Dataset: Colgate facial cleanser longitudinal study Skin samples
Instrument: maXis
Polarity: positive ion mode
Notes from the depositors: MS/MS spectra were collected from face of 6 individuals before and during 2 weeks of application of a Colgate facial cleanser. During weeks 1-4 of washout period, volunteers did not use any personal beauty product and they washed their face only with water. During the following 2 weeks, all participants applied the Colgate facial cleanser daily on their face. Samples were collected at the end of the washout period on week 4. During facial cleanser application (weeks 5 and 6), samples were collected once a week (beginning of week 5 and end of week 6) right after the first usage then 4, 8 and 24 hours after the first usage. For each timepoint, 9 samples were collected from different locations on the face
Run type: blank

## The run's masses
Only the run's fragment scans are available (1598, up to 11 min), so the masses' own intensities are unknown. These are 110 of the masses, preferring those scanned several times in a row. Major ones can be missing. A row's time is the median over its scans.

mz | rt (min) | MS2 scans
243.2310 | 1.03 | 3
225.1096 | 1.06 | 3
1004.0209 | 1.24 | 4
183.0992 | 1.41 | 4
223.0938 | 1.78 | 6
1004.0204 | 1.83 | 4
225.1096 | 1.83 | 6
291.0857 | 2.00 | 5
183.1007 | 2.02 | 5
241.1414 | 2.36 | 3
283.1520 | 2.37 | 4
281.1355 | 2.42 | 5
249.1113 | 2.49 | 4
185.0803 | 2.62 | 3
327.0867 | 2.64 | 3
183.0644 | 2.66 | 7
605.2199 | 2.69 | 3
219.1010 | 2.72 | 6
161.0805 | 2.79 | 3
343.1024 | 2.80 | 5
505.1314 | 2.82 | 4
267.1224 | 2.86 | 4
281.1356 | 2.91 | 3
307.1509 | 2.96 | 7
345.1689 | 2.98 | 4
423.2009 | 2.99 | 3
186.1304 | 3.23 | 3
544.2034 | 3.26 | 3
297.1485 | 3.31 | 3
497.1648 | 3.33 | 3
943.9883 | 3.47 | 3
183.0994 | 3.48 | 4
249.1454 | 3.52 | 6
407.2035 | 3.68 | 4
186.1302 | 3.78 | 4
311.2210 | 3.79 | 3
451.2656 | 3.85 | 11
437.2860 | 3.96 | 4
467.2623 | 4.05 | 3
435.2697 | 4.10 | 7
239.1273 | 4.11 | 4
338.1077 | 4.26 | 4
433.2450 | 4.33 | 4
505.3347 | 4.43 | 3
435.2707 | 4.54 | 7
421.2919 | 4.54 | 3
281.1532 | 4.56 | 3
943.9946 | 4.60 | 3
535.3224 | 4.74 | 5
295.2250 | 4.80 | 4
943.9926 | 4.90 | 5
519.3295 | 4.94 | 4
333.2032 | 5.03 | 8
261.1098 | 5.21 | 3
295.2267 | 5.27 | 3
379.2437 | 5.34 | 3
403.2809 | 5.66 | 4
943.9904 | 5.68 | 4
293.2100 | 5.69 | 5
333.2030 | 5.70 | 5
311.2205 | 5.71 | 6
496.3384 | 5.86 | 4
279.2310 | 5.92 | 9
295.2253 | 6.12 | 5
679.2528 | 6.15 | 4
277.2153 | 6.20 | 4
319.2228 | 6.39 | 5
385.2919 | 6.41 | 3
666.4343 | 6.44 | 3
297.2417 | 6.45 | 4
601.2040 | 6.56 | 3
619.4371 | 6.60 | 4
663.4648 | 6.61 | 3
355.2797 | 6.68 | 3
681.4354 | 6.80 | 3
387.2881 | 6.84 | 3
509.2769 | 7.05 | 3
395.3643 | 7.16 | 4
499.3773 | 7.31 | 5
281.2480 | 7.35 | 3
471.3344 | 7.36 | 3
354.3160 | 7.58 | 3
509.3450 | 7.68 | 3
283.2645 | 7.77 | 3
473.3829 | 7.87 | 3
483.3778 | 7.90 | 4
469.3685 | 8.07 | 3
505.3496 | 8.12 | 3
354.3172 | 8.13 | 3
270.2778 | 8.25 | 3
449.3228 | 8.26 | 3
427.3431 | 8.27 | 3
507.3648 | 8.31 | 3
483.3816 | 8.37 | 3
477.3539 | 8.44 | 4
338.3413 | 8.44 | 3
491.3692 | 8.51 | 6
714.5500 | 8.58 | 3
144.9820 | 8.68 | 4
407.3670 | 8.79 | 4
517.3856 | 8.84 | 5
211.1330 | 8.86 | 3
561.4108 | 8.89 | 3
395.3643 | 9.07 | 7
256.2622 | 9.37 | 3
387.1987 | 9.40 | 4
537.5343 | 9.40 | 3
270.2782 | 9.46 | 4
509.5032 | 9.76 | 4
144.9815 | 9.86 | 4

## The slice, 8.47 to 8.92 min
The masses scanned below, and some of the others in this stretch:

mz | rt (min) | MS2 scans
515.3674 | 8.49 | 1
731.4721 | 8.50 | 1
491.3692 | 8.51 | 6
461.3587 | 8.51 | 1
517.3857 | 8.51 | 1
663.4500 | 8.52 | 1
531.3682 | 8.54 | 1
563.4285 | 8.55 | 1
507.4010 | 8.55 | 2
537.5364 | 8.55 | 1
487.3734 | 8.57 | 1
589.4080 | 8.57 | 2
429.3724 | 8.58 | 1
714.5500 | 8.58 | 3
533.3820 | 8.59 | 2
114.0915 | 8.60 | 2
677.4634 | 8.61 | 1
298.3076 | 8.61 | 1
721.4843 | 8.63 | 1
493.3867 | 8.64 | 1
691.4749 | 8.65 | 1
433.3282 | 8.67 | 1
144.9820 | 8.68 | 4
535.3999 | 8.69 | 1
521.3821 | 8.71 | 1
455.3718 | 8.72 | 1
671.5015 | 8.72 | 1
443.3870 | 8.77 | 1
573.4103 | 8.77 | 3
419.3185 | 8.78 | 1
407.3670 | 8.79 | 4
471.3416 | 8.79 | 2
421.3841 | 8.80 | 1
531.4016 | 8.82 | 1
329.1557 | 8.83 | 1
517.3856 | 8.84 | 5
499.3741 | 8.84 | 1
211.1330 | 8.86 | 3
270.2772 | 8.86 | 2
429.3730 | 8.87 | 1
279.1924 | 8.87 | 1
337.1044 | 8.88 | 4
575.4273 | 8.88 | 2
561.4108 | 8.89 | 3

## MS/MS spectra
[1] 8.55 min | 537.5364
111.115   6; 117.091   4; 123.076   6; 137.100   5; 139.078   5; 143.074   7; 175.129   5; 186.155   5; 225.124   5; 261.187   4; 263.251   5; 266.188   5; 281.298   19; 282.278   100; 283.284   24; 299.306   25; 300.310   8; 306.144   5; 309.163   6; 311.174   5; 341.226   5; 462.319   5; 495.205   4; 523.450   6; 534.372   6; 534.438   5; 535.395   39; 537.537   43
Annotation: Ion formula probably C34H69N2O2+. (p = 0.57).
Chance of each structure for C34H68N2O2 [M+H]+: N-[2-(hexadecanoylamino)ethyl]hexadecanamide, CCCCCCCCCCCCCCCC(=O)NCCNC(=O)CCCCCCCCCCCCCCC (0.20); 2-hexyl-N-[2-(2-hexyldecanoylamino)ethyl]decanamide, CCCCCCCCC(CCCCCC)C(=O)NCCNC(=O)C(CCCCCC)CCCCCCCC (0.03); none of these (0.77)
Assigned peaks: m/z 117.091 C6H13O2+; m/z 282.278 C18H36NO+; m/z 299.306 C18H39N2O+; m/z 537.537 C34H69N2O2+ (precursor)

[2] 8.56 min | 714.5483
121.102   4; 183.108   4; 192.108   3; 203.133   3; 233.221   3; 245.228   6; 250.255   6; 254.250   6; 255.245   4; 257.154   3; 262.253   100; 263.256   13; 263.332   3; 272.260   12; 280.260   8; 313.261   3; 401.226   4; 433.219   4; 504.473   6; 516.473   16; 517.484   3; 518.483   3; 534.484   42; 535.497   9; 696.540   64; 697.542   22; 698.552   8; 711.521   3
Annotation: Tentatively the lipid HexCer 34:2;O3 (C40H75NO9, [M+H]+). (p = 0.51).
Assigned peaks: m/z 262.253 C18H32N+; m/z 504.473 C33H62NO2+; m/z 534.484 C34H64NO3+ loss of C6H12O6; m/z 696.540 C40H74NO8+ loss of H2O

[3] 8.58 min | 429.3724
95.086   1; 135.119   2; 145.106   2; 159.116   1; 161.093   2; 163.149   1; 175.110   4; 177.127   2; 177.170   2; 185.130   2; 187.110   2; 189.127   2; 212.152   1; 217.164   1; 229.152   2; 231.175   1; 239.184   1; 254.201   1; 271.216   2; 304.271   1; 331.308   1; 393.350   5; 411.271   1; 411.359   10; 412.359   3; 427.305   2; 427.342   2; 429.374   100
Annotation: Composition C29H49O2+; not identified further.

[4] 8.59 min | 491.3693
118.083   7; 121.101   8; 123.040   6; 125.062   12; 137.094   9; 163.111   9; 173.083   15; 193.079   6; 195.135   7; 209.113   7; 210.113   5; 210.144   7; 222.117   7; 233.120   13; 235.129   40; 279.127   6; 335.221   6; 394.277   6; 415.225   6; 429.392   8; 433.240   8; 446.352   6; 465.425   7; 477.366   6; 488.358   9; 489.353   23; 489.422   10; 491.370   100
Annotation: Ion formula probably C30H51O5+. This scan alone may not settle the call. Much of the strong signal is not assigned to this ion.

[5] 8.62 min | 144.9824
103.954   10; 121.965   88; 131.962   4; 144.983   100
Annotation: Ion formula probably C5H2N2NaS+. This scan alone may not settle the call.

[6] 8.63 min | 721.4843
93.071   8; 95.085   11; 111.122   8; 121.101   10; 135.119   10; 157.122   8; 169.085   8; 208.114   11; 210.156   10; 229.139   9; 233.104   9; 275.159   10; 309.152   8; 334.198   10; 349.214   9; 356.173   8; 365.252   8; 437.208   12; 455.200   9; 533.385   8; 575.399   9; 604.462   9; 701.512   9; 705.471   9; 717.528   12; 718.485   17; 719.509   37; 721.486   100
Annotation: Small ions: 121.101 C9H13+, 95.085 C7H11+, 93.071 C7H9+. No formula scored well. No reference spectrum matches.

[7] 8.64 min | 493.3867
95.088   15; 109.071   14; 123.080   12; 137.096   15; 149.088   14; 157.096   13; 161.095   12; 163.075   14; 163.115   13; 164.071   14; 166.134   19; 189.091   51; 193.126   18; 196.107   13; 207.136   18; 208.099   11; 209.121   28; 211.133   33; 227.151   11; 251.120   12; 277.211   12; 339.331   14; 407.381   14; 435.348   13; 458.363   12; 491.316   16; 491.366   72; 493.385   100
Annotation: Ion formula probably C30H53O5+. This scan alone may not settle the call.

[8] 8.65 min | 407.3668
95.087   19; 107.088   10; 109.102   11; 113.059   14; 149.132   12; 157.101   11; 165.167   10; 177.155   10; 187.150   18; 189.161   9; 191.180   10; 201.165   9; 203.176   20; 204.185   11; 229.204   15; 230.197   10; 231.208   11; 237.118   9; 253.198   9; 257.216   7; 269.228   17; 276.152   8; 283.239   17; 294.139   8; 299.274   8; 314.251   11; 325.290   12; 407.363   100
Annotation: Ion formula probably C30H47+.

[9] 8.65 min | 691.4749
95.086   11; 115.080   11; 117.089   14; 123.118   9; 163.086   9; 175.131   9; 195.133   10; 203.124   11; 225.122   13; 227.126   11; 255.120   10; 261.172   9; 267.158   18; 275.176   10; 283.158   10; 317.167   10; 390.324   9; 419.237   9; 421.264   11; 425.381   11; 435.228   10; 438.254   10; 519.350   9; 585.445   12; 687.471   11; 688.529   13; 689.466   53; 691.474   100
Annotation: Small ions: 123.118 C9H15+, 95.086 C7H11+. No formula scored well. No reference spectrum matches.

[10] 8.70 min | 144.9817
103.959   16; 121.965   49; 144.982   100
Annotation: Ion formula probably C5H2N2NaS+. This scan alone may not settle the call.

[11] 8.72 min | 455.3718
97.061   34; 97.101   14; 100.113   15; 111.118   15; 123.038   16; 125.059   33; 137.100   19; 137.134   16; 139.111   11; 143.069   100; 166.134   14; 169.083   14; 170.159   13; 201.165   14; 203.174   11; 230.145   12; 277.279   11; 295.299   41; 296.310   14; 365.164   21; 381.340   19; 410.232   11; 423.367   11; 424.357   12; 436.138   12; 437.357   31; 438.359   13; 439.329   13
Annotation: Ion formula probably C27H51O5+.

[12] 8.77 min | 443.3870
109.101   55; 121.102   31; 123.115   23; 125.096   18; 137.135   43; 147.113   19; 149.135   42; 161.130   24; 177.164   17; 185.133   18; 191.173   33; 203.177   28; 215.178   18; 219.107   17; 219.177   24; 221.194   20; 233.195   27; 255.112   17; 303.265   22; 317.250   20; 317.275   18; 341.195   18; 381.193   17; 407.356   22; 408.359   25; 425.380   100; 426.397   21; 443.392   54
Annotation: Small ions: 109.101 C8H13+. No formula scored well. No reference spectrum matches.

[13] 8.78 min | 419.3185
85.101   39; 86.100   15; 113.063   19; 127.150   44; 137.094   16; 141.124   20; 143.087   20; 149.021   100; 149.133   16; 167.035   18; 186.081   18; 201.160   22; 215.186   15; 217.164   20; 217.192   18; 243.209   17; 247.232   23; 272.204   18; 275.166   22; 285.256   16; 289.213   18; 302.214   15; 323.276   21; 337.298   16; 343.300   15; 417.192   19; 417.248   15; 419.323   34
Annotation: Composition C26H43O4+; not identified further. This scan alone may not settle the call. Much of the strong signal is not assigned to this ion.

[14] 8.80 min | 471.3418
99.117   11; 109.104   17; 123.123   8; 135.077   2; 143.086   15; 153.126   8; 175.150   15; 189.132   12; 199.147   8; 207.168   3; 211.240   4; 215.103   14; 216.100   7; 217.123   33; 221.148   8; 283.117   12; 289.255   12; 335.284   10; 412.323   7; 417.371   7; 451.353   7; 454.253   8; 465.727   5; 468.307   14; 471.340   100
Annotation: Ion formula probably C28H48NaO4+. This ion alone may not settle the call.

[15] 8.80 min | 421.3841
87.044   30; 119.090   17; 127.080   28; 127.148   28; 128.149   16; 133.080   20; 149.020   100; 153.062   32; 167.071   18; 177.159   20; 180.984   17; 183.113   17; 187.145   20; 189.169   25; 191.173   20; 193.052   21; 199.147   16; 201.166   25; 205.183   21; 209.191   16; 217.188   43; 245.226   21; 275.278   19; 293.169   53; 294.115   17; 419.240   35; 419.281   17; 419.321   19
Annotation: Small ions: 127.148 C9H19+, 87.044 C4H7O2+. No formula scored well. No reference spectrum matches.

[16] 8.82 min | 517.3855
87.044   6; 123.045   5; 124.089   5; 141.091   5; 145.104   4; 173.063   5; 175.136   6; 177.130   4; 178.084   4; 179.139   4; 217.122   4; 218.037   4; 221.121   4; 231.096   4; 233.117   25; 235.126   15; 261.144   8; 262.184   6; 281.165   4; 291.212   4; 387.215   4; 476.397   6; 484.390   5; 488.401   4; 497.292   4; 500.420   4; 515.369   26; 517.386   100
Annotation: Composition C30H54NaO5+; not identified further. This scan alone may not settle the call.

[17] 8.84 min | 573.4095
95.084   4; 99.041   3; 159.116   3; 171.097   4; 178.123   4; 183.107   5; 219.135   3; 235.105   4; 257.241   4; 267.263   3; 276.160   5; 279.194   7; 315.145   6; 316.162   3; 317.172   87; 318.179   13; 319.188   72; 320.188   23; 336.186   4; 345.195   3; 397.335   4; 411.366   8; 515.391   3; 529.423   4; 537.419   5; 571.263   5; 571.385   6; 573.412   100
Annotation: Ion formula probably C33H58NaO6+. This scan alone may not settle the call. (p = 0.75).
Assigned peaks: m/z 159.116 C12H15+; m/z 219.135 C12H20NaO2+; m/z 317.172 C17H26NaO4+; m/z 529.423 C32H58NaO4+ loss of CO2; m/z 573.412 C33H58NaO6+ (precursor)

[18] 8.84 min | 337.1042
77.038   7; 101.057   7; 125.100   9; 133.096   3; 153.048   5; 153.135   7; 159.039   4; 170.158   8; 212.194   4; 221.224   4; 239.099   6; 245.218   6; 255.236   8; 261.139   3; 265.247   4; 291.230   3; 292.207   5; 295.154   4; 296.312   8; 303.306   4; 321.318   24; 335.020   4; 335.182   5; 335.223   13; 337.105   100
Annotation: Small ions: 133.096 C5H13N2O2+, 77.038 C6H5+. No formula scored well. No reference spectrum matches.

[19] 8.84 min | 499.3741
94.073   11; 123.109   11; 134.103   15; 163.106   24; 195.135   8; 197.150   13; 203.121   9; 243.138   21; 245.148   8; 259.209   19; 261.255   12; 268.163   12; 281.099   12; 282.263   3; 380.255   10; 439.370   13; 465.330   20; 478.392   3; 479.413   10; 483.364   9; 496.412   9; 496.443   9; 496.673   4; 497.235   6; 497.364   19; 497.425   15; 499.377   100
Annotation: Ion formula probably C30H52NaO4+. This ion alone may not settle the call.

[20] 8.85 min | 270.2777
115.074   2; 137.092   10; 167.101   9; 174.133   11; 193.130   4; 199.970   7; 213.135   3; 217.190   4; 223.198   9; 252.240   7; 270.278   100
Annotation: Ion formula probably C17H36NO+. This scan alone may not settle the call.

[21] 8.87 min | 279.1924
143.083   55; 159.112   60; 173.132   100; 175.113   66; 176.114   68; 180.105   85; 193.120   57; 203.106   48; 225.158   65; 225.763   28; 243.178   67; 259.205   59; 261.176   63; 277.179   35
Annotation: Ion formula probably C17H27O3+. This scan alone may not settle the call.

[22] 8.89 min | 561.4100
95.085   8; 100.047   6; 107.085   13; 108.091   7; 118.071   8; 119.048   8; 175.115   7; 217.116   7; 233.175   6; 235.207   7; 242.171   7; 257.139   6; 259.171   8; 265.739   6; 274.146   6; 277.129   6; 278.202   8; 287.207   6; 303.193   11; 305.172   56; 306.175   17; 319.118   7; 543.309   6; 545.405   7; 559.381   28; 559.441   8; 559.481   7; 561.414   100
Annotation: Ion formula probably C34H57O6+. This scan alone may not settle the call.

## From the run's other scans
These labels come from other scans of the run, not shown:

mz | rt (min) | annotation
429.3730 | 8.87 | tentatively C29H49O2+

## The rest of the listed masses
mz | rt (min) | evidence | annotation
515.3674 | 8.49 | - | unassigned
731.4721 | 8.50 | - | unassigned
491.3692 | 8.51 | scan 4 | tentatively C30H51O5+ (the spectrum may be mixed)
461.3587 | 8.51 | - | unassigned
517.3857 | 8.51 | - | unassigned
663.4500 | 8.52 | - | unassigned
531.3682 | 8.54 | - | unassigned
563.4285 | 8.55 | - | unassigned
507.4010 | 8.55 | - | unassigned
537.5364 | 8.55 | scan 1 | tentatively C34H69N2O2+
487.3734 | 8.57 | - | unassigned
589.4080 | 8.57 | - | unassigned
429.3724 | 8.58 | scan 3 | probably C29H49O2+
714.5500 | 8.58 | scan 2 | tentatively HexCer 34:2;O3, C40H75NO9 [M+H]+
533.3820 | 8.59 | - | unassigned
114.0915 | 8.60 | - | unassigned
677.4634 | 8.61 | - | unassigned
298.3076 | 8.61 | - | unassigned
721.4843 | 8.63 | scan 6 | unassigned
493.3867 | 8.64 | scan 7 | tentatively C30H53O5+
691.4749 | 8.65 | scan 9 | unassigned
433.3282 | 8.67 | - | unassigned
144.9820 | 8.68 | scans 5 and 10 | tentatively C5H2N2NaS+
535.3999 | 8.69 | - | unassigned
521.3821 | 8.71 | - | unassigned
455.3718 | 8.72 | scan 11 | tentatively C27H51O5+
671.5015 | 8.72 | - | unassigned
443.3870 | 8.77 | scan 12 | unassigned
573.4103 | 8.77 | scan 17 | tentatively C33H58NaO6+
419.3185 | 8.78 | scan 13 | probably C26H43O4+ (the spectrum may be mixed)
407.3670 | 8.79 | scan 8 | tentatively C30H47+
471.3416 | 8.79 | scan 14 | tentatively C28H48NaO4+
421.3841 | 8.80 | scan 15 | unassigned
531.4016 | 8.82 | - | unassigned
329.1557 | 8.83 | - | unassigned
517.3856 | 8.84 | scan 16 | probably C30H54NaO5+
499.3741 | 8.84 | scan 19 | tentatively C30H52NaO4+
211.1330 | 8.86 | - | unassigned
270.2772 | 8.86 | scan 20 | tentatively C17H36NO+
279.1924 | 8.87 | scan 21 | tentatively C17H27O3+
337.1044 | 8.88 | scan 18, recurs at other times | unassigned (perhaps background, or a peak's tail)
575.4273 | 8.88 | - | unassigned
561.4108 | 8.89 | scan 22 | tentatively C34H57O6+